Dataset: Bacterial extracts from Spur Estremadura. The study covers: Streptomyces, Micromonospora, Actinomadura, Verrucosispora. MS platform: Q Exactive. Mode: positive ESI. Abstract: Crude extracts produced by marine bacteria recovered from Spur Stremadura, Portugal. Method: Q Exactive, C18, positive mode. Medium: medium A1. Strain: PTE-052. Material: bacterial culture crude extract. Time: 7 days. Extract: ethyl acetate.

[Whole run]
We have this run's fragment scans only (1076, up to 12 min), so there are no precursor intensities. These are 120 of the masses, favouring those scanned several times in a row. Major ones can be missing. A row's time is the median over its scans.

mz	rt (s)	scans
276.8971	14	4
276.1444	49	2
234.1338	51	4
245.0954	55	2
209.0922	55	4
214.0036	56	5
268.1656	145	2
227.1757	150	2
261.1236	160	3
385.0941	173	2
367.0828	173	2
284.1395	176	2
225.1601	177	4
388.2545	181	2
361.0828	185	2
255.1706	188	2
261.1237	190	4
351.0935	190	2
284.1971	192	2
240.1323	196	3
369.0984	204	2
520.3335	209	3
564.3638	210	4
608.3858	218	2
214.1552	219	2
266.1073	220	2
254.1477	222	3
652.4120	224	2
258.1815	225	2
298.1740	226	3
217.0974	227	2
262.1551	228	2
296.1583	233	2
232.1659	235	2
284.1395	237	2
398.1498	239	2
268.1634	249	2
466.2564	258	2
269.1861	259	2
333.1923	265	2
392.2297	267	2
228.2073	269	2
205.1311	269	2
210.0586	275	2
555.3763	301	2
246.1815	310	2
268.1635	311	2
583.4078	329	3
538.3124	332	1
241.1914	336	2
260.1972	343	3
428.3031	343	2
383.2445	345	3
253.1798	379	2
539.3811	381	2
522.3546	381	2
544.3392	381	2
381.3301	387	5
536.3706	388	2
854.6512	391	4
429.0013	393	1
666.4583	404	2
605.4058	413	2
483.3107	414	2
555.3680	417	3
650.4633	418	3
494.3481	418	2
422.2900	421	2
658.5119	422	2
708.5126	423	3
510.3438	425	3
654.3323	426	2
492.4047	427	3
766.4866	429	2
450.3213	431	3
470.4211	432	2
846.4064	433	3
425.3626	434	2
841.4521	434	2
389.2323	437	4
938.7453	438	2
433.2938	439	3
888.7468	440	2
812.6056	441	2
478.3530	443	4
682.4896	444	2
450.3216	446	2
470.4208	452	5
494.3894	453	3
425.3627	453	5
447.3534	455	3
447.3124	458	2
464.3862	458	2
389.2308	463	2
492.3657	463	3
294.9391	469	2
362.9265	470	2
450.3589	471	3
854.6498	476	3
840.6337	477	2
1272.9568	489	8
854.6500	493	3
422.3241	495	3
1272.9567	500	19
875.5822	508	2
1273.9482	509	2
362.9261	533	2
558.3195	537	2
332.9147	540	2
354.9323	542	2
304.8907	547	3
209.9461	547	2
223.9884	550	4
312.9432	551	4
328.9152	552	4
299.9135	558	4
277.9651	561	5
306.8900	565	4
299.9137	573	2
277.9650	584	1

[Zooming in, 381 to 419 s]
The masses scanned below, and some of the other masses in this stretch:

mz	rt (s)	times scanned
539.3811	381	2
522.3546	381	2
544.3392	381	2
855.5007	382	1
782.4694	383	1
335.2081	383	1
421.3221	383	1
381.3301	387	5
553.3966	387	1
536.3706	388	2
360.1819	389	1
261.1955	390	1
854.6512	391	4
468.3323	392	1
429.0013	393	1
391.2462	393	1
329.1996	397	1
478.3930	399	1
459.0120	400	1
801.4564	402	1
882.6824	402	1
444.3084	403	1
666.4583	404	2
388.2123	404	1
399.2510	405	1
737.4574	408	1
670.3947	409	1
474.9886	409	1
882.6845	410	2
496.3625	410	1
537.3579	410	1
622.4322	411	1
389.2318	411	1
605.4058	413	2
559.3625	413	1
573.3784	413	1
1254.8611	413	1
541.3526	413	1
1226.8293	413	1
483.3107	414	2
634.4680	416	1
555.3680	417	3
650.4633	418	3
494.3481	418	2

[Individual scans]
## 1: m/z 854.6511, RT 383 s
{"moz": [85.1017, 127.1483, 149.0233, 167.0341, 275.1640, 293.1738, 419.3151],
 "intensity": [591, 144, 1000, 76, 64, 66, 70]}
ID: [2M+NH4]+ of C26H42O4; a weak lead is Diisononyl phthalate, CC(C)CCCCCCOC(=O)c1ccccc1C(=O)OCCCCCCC(C)C or something close to it. This ion alone may not settle the call. Confidence 0.54.
Assigned peaks: 419.3151: C26H43O4+ | 293.1738: C17H25O4+ | 275.1640: C17H23O3+ | 167.0341: C8H7O4+ | 149.0233: C8H5O3+ | 127.1483: C9H19+ | 85.1017: C6H13+

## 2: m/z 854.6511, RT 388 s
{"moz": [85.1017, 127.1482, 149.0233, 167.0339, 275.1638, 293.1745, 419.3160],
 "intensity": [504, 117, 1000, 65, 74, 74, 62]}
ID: Likely formula C26H42O4 ([2M+NH4]+, ion C52H88NO8+). Confidence 0.79. Class: Benzene and substituted derivatives. This ion alone may not settle the call.
Assigned peaks: 419.3160: C26H43O4+ | 293.1745: C17H25O4+ | 275.1638: C17H23O3+ | 167.0339: C8H7O4+ | 149.0233: C8H5O3+ | 127.1482: C9H19+ | 85.1017: C6H13+

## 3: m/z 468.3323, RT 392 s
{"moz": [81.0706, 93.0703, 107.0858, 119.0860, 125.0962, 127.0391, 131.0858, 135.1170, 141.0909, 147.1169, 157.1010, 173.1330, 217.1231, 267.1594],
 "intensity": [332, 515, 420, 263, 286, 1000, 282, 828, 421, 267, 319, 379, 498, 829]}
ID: Tentative composition C26H46NO6+. Confidence 0.87.
Assigned peaks: 267.1594: C15H23O4+ | 217.1231: C14H17O2+ | 173.1330: C13H17+ | 157.1010: C12H13+ | 147.1169: C11H15+ | 141.0909: C8H13O2+ | 135.1170: C10H15+ | 131.0858: C10H11+ | 127.0391: C6H7O3+ | 125.0962: C8H13O+ | 119.0860: C9H11+ | 107.0858: C8H11+ | 93.0703: C7H9+ | 81.0706: C6H9+

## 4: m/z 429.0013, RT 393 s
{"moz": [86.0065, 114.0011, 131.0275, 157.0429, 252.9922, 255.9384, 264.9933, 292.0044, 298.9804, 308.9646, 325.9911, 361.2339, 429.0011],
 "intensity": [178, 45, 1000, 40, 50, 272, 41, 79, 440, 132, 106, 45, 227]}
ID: Tentative formulas, best first: C18H14BrN4O2S+, score 0.19.

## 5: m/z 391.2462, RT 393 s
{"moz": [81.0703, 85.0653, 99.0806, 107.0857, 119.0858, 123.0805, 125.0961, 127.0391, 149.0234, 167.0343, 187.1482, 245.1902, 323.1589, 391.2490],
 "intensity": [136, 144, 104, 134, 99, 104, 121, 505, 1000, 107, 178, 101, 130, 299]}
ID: Tentative formulas, best first: C23H35O5+, score 0.30. By mass alone: 127.0391 C6H7O3+, 123.0805 C8H11O+, 119.0858 C9H11+, 107.0857 C8H11+, 99.0806 C6H11O+, 85.0653 C5H9O+, 81.0703 C6H9+.

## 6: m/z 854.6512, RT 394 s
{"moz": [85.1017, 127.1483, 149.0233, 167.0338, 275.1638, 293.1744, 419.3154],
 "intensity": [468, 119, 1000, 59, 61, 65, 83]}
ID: Likely formula C26H42O4 ([2M+NH4]+, ion C52H88NO8+). Confidence 0.79. Class: Benzene and substituted derivatives. This ion alone may not settle the call.
Assigned peaks: 419.3154: C26H43O4+ | 293.1744: C17H25O4+ | 275.1638: C17H23O3+ | 167.0338: C8H7O4+ | 149.0233: C8H5O3+ | 127.1483: C9H19+ | 85.1017: C6H13+

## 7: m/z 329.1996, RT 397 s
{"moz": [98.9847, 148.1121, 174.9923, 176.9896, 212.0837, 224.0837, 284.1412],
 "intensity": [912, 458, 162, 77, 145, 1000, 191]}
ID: Neutral losses: C2H7N to 284.1412. By mass alone: 148.1121 C10H14N+.

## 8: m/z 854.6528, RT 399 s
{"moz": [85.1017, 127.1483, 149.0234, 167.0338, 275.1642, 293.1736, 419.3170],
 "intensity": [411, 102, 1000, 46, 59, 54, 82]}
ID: Tentative composition C52H88NO8+. This ion alone may not settle the call. Confidence 0.72.
Assigned peaks: 419.3170: C26H43O4+ | 293.1736: C17H25O4+ | 275.1642: C17H23O3+ | 167.0338: C8H7O4+ | 149.0234: C8H5O3+ | 127.1483: C9H19+ | 85.1017: C6H13+

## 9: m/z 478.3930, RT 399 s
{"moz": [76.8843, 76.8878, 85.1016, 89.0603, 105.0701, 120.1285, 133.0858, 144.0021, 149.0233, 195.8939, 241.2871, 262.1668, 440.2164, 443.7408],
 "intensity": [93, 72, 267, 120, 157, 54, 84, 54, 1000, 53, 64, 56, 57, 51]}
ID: Tentative formulas, best first: C26H56NO4S+, score 0.26. By mass alone: 105.0701 C8H9+, 89.0603 C4H9O2+, 85.1016 C6H13+.

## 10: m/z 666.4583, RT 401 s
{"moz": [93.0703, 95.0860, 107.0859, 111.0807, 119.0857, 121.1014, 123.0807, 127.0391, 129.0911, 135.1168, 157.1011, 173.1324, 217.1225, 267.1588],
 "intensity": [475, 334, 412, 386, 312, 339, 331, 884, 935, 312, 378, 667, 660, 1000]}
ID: Likely formula C37H60O9 ([M+NH4]+, ion C37H64NO9+). Confidence 0.82.
Assigned peaks: 267.1588: C15H23O4+ | 217.1225: C14H17O2+ | 173.1324: C13H17+ | 157.1011: C12H13+ | 135.1168: C10H15+ | 129.0911: C7H13O2+ | 127.0391: C6H7O3+ | 123.0807: C8H11O+ | 121.1014: C9H13+ | 119.0857: C9H11+ | 111.0807: C7H11O+ | 107.0859: C8H11+ | 95.0860: C7H11+ | 93.0703: C7H9+

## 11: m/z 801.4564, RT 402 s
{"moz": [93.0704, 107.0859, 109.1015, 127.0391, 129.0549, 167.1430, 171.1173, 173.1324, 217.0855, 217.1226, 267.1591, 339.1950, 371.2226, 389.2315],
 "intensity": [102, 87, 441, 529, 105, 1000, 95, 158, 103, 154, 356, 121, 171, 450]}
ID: By mass alone: 173.1324 C13H17+, 171.1173 C13H15+, 129.0549 C6H9O3+, 127.0391 C6H7O3+, 109.1015 C8H13+, 107.0859 C8H11+, 93.0704 C7H9+.

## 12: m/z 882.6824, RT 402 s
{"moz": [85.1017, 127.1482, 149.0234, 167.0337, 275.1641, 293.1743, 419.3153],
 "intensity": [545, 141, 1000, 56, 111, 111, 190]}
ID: By mass alone: 127.1482 C9H19+, 85.1017 C6H13+.

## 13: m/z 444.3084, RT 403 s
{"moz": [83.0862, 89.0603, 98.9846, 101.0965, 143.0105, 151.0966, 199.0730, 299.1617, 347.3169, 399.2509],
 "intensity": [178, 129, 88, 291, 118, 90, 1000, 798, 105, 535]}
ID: Likely formula C20H43O7P ([M+NH4]+, ion C20H47NO7P+). Confidence 0.84.
Assigned peaks: 399.2509: C18H40O7P+ loss of C2H7N | 347.3169: C20H43O4+ loss of H4NO3P | 299.1617: C12H28O6P+ | 199.0730: C6H16O5P+ | 151.0966: C6H15O4+ | 143.0105: C2H8O5P+ | 101.0965: C6H13O+ | 98.9846: H4O4P+ | 89.0603: C4H9O2+ | 83.0862: C6H11+
Possible structures for C20H43O7P [M+NH4]+ (probability): CCCCCCOCCOP(=O)(OCCOCCCC)OCCOCCCC (in silico): 0.10 | not listed: 0.90

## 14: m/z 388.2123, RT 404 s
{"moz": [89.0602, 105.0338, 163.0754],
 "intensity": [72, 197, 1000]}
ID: Tentative composition C22H30NO5+. Confidence 0.90.
Assigned peaks: 163.0754: C10H11O2+ | 105.0338: C7H5O+

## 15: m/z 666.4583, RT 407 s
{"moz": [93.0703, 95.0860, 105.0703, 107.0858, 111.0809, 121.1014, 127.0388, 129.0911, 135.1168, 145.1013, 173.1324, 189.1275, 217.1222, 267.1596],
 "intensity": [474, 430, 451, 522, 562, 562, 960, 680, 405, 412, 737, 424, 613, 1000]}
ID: Likely formula C37H60O9 ([M+NH4]+, ion C37H64NO9+). Confidence 0.82.
Assigned peaks: 267.1596: C15H23O4+ | 217.1222: C14H17O2+ | 189.1275: C13H17O+ | 173.1324: C13H17+ | 145.1013: C11H13+ | 135.1168: C10H15+ | 129.0911: C7H13O2+ | 127.0388: C6H7O3+ | 121.1014: C9H13+ | 111.0809: C7H11O+ | 107.0858: C8H11+ | 105.0703: C8H9+ | 95.0860: C7H11+ | 93.0703: C7H9+

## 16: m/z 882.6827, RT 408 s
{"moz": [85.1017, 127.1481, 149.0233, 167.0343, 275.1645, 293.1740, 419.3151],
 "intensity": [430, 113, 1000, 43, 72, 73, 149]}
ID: By mass alone: 127.1481 C9H19+, 85.1017 C6H13+.

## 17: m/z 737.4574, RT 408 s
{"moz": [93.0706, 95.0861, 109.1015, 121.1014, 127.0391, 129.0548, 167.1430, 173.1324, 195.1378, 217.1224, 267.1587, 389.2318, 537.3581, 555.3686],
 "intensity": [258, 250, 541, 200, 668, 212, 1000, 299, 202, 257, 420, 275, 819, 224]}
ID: Tentative formulas, best first: C42H66NaO9+, score 0.10. By mass alone: 173.1324 C13H17+, 129.0548 C6H9O3+, 127.0391 C6H7O3+, 121.1014 C9H13+, 109.1015 C8H13+, 95.0861 C7H11+, 93.0706 C7H9+.

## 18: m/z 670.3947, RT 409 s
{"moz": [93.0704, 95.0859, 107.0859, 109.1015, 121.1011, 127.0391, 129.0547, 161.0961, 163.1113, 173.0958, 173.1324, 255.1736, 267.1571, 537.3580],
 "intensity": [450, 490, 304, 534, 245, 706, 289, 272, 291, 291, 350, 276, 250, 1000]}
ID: Tentative composition C38H56NO9+. Confidence 0.57.
Assigned peaks: 537.3580: C34H49O5+ | 255.1736: C18H23O+ | 173.1324: C13H17+ | 173.0958: C12H13O+ | 163.1113: C11H15O+ | 161.0961: C11H13O+ | 129.0547: C6H9O3+ | 127.0391: C6H7O3+ | 121.1011: C9H13+ | 109.1015: C8H13+ | 107.0859: C8H11+ | 95.0859: C7H11+ | 93.0704: C7H9+

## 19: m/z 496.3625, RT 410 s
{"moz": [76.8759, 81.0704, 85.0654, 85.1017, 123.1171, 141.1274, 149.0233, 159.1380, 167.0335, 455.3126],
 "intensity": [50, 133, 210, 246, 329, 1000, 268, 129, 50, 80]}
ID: Tentative composition C28H50NO6+. Confidence 0.72.
Assigned peaks: 167.0335: C8H7O4+ | 159.1380: C9H19O2+ | 149.0233: C8H5O3+ | 141.1274: C9H17O+ | 123.1171: C9H15+ | 85.1017: C6H13+ | 85.0654: C5H9O+ | 81.0704: C6H9+

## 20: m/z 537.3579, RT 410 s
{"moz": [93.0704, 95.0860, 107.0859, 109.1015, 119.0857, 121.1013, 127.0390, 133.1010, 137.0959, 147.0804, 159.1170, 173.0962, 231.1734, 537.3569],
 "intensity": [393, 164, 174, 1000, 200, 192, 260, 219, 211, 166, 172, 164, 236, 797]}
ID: Tentative composition C34H49O5+. Confidence 0.78.
Assigned peaks: 537.3569: precursor | 231.1734: C16H23O+ | 173.0962: C12H13O+ | 159.1170: C12H15+ | 147.0804: C10H11O+ | 137.0959: C9H13O+ | 133.1010: C10H13+ | 127.0390: C6H7O3+ | 121.1013: C9H13+ | 119.0857: C9H11+ | 109.1015: C8H13+ | 107.0859: C8H11+ | 95.0860: C7H11+ | 93.0704: C7H9+

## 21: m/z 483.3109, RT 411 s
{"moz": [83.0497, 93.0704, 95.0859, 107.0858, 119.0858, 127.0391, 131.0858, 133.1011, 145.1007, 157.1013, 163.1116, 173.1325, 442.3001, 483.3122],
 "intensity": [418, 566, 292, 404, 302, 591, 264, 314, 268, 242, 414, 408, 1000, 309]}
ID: Composition C30H43O5+; not identified further. Confidence 0.96.
Assigned peaks: 483.3122: precursor | 173.1325: C13H17+ | 163.1116: C11H15O+ | 157.1013: C12H13+ | 145.1007: C11H13+ | 133.1011: C10H13+ | 131.0858: C10H11+ | 127.0391: C6H7O3+ | 119.0858: C9H11+ | 107.0858: C8H11+ | 95.0859: C7H11+ | 93.0704: C7H9+ | 83.0497: C5H7O+

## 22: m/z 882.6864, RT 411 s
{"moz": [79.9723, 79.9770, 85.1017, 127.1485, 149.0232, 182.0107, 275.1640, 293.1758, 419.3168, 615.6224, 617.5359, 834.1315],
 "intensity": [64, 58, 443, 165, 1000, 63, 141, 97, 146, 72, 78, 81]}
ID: By mass alone: 127.1485 C9H19+, 85.1017 C6H13+.

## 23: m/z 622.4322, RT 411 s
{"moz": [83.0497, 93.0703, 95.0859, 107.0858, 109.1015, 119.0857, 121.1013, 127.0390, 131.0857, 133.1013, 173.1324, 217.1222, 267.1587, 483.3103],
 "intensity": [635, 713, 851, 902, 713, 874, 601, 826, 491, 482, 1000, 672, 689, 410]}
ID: Likely formula C35H56O8 ([M+NH4]+, ion C35H60NO8+). Confidence 0.82.
Assigned peaks: 267.1587: C15H23O4+ | 217.1222: C14H17O2+ | 173.1324: C13H17+ | 133.1013: C10H13+ | 131.0857: C10H11+ | 127.0390: C6H7O3+ | 121.1013: C9H13+ | 119.0857: C9H11+ | 109.1015: C8H13+ | 107.0858: C8H11+ | 95.0859: C7H11+ | 93.0703: C7H9+ | 83.0497: C5H7O+

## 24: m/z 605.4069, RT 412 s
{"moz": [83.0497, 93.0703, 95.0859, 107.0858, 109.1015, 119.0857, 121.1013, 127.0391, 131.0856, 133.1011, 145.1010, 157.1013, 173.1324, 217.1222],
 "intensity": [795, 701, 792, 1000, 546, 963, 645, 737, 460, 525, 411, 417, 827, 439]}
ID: Elutes with scan 23, and together they fit one molecule, C35H56O8, as [M+NH4]+ there and [M+H]+ here. The ion is then C35H57O8+.
Assigned peaks: 217.1222: C14H17O2+ | 173.1324: C13H17+ | 157.1013: C12H13+ | 145.1010: C11H13+ | 133.1011: C10H13+ | 131.0856: C10H11+ | 127.0391: C6H7O3+ | 121.1013: C9H13+ | 119.0857: C9H11+ | 109.1015: C8H13+ | 107.0858: C8H11+ | 95.0859: C7H11+ | 93.0703: C7H9+ | 83.0497: C5H7O+

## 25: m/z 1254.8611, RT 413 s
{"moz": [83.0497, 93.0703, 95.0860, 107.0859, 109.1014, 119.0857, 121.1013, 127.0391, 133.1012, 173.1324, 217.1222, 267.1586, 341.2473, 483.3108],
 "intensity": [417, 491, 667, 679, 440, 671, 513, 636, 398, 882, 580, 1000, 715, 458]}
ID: By mass alone: 173.1324 C13H17+, 133.1012 C10H13+, 127.0391 C6H7O3+, 121.1013 C9H13+, 119.0857 C9H11+, 109.1014 C8H13+, 107.0859 C8H11+, 95.0860 C7H11+, 93.0703 C7H9+, 83.0497 C5H7O+.

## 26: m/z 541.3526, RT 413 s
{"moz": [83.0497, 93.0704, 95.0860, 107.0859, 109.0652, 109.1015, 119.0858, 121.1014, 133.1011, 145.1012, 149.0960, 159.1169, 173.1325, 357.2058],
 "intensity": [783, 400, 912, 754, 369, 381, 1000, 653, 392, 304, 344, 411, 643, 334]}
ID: Likely formula C33H48O6 ([M+H]+, ion C33H49O6+). Confidence 0.71.
Assigned peaks: 357.2058: C22H29O4+ | 173.1325: C13H17+ | 159.1169: C12H15+ | 149.0960: C10H13O+ | 145.1012: C11H13+ | 133.1011: C10H13+ | 121.1014: C9H13+ | 119.0858: C9H11+ | 109.1015: C8H13+ | 109.0652: C7H9O+ | 107.0859: C8H11+ | 95.0860: C7H11+ | 93.0704: C7H9+ | 83.0497: C5H7O+
Possible structures for C33H48O6 [M+H]+ (probability): Leptomycin, CCC(C=CC1OC(=O)C=CC1C)=CC(C)CC=CC(C)=CC(C)C(=O)C(C)C(O)C(C)CC(C)=CC(=O)O: 0.19 | not listed: 0.81

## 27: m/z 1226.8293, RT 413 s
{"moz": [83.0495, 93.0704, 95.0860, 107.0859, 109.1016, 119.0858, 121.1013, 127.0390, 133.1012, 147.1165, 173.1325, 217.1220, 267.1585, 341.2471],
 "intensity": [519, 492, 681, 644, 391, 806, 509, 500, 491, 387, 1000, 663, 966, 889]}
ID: Comes out with scan 23, and together they fit one molecule, C35H56O8, as [M+NH4]+ there and [2M+NH4]+ here. From this scan alone: By mass alone: 173.1325 C13H17+, 147.1165 C11H15+, 133.1012 C10H13+, 121.1013 C9H13+, 119.0858 C9H11+, 109.1016 C8H13+, 107.0859 C8H11+, 95.0860 C7H11+, 93.0704 C7H9+, 83.0495 C5H7O+.

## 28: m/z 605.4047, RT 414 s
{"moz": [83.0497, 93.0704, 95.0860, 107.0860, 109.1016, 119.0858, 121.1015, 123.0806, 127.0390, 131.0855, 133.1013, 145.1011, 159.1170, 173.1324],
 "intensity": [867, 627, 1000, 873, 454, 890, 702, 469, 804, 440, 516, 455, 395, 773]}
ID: Comes out with scan 23, and the two masses fit one molecule, C35H56O8, as [M+NH4]+ there and [M+H]+ here. The ion is then C35H57O8+.
Assigned peaks: 173.1324: C13H17+ | 159.1170: C12H15+ | 145.1011: C11H13+ | 133.1013: C10H13+ | 131.0855: C10H11+ | 127.0390: C6H7O3+ | 123.0806: C8H11O+ | 121.1015: C9H13+ | 119.0858: C9H11+ | 109.1016: C8H13+ | 107.0860: C8H11+ | 95.0860: C7H11+ | 93.0704: C7H9+ | 83.0497: C5H7O+

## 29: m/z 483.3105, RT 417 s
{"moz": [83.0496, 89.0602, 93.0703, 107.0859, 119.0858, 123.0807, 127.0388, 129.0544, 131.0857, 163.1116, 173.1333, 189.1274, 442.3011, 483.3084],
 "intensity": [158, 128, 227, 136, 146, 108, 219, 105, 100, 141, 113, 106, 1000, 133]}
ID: Composition C30H43O5+; not identified further. Confidence 0.96.
Assigned peaks: 483.3084: precursor | 189.1274: C13H17O+ | 173.1333: C13H17+ | 163.1116: C11H15O+ | 131.0857: C10H11+ | 129.0544: C6H9O3+ | 127.0388: C6H7O3+ | 123.0807: C8H11O+ | 119.0858: C9H11+ | 107.0859: C8H11+ | 93.0703: C7H9+ | 83.0496: C5H7O+

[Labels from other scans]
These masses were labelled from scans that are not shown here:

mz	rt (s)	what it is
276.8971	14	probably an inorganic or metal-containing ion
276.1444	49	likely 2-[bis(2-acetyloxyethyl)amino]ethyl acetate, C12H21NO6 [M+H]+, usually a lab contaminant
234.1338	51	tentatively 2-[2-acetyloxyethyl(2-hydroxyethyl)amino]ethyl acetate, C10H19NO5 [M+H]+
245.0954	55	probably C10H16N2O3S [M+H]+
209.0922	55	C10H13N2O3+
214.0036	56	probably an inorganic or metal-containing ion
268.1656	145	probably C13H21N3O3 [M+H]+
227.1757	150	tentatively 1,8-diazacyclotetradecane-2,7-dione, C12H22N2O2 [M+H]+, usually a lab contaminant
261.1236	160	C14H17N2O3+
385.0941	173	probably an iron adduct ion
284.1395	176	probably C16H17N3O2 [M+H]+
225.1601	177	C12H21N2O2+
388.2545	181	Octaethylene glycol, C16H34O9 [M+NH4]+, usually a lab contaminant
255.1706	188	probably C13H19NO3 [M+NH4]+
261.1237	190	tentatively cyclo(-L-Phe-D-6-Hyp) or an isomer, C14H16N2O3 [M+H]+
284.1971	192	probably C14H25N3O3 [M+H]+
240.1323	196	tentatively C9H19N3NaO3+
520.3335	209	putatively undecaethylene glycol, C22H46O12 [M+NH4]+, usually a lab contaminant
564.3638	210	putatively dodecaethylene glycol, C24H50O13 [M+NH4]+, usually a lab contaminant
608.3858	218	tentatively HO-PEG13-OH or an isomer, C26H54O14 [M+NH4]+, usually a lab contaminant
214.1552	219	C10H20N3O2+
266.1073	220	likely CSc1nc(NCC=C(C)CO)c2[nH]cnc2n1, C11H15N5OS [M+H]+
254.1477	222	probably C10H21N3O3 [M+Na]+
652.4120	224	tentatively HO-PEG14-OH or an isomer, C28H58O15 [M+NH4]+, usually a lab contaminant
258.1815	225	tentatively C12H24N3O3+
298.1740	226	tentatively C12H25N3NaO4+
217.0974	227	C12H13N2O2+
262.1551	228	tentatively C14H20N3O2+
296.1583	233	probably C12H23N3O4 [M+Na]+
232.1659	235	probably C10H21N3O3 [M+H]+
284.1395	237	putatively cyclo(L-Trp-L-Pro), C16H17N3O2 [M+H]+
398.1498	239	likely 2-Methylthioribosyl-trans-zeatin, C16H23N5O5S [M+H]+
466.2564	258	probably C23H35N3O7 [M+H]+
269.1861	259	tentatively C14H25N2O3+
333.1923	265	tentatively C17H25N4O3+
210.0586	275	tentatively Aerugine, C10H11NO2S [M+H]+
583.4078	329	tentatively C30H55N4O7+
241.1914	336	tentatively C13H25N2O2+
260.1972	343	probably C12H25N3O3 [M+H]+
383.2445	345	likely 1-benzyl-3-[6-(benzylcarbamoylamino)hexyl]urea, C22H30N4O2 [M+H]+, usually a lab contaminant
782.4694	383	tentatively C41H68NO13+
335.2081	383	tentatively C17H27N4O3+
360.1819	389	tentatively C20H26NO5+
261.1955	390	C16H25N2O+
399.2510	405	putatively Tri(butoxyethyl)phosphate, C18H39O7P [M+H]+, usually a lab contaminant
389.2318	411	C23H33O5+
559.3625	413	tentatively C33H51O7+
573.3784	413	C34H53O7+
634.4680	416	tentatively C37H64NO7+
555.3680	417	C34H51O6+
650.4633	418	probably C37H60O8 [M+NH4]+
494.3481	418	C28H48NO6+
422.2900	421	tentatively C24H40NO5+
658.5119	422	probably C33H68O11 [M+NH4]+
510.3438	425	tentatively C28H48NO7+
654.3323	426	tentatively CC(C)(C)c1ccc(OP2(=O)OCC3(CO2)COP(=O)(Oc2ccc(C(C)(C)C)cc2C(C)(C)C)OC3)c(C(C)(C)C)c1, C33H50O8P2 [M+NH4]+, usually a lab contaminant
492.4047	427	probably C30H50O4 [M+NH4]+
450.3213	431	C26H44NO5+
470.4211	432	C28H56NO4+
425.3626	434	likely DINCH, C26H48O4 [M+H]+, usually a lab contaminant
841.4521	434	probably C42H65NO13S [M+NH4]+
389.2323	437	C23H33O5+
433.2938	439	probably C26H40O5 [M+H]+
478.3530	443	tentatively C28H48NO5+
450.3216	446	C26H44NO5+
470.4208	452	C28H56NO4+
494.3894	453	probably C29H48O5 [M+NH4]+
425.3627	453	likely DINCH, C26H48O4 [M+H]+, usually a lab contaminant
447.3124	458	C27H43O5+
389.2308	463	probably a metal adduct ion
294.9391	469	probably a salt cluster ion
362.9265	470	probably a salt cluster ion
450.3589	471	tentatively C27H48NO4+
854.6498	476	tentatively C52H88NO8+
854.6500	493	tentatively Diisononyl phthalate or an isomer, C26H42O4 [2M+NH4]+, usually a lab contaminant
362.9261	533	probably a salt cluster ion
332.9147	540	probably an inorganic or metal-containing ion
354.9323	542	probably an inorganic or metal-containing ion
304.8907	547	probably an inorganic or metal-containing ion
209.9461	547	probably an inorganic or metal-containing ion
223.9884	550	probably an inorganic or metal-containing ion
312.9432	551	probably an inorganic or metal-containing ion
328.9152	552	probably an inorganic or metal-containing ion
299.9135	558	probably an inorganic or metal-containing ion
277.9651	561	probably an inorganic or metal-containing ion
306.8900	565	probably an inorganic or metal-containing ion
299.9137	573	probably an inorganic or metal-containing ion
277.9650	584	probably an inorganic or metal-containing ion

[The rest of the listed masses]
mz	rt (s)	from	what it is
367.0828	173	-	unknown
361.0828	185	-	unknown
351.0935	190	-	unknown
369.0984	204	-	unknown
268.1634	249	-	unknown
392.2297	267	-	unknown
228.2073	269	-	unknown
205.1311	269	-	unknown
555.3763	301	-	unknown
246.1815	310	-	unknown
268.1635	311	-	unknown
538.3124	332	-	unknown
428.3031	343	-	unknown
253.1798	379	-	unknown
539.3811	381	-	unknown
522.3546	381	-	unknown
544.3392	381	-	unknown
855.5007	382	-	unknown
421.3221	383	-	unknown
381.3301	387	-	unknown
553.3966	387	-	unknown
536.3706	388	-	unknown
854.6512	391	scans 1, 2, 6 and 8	tentatively Diisononyl phthalate or an isomer, C26H42O4 [2M+NH4]+, usually a lab contaminant
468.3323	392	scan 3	tentatively C26H46NO6+
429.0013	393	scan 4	unknown
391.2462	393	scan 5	unknown
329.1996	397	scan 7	unknown
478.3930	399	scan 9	unknown
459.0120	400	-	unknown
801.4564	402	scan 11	unknown
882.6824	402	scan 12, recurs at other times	unknown (perhaps background, or a peak's tail)
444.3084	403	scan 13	probably C20H43O7P [M+NH4]+
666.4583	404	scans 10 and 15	probably C37H60O9 [M+NH4]+
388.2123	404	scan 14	tentatively C22H30NO5+
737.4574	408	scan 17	unknown
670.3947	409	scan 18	tentatively C38H56NO9+
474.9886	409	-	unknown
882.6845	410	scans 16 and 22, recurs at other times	unknown (perhaps background, or a peak's tail)
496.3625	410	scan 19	tentatively C28H50NO6+
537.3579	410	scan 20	tentatively C34H49O5+
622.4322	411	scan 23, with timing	probably [M+NH4]+ of the molecule that gives 605.4058 (C35H56O8)
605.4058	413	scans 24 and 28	probably C35H56O8 [M+H]+
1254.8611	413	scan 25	unknown
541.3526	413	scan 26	probably C33H48O6 [M+H]+
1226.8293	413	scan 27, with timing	probably [2M+NH4]+ of the molecule that gives 605.4058 (C35H56O8)
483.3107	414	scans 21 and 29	C30H43O5+
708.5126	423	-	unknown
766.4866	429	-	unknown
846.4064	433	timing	probably [M+Na]+ of the molecule that gives 841.4521 (C42H65NO13S)
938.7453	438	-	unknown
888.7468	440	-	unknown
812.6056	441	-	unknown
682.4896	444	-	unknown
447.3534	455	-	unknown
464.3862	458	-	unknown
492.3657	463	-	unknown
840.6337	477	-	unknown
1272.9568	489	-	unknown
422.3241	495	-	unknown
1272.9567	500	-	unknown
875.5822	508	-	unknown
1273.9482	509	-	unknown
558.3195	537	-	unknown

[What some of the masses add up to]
- At 413 s, 3 masses probably come from one molecule, C35H56O8: 605.4058 [M+H]+, 622.4322 [M+NH4]+ and 1226.8293 [2M+NH4]+.
- At 434 s, 2 masses probably come from one molecule, C42H65NO13S: 841.4521 [M+NH4]+ and 846.4064 [M+Na]+.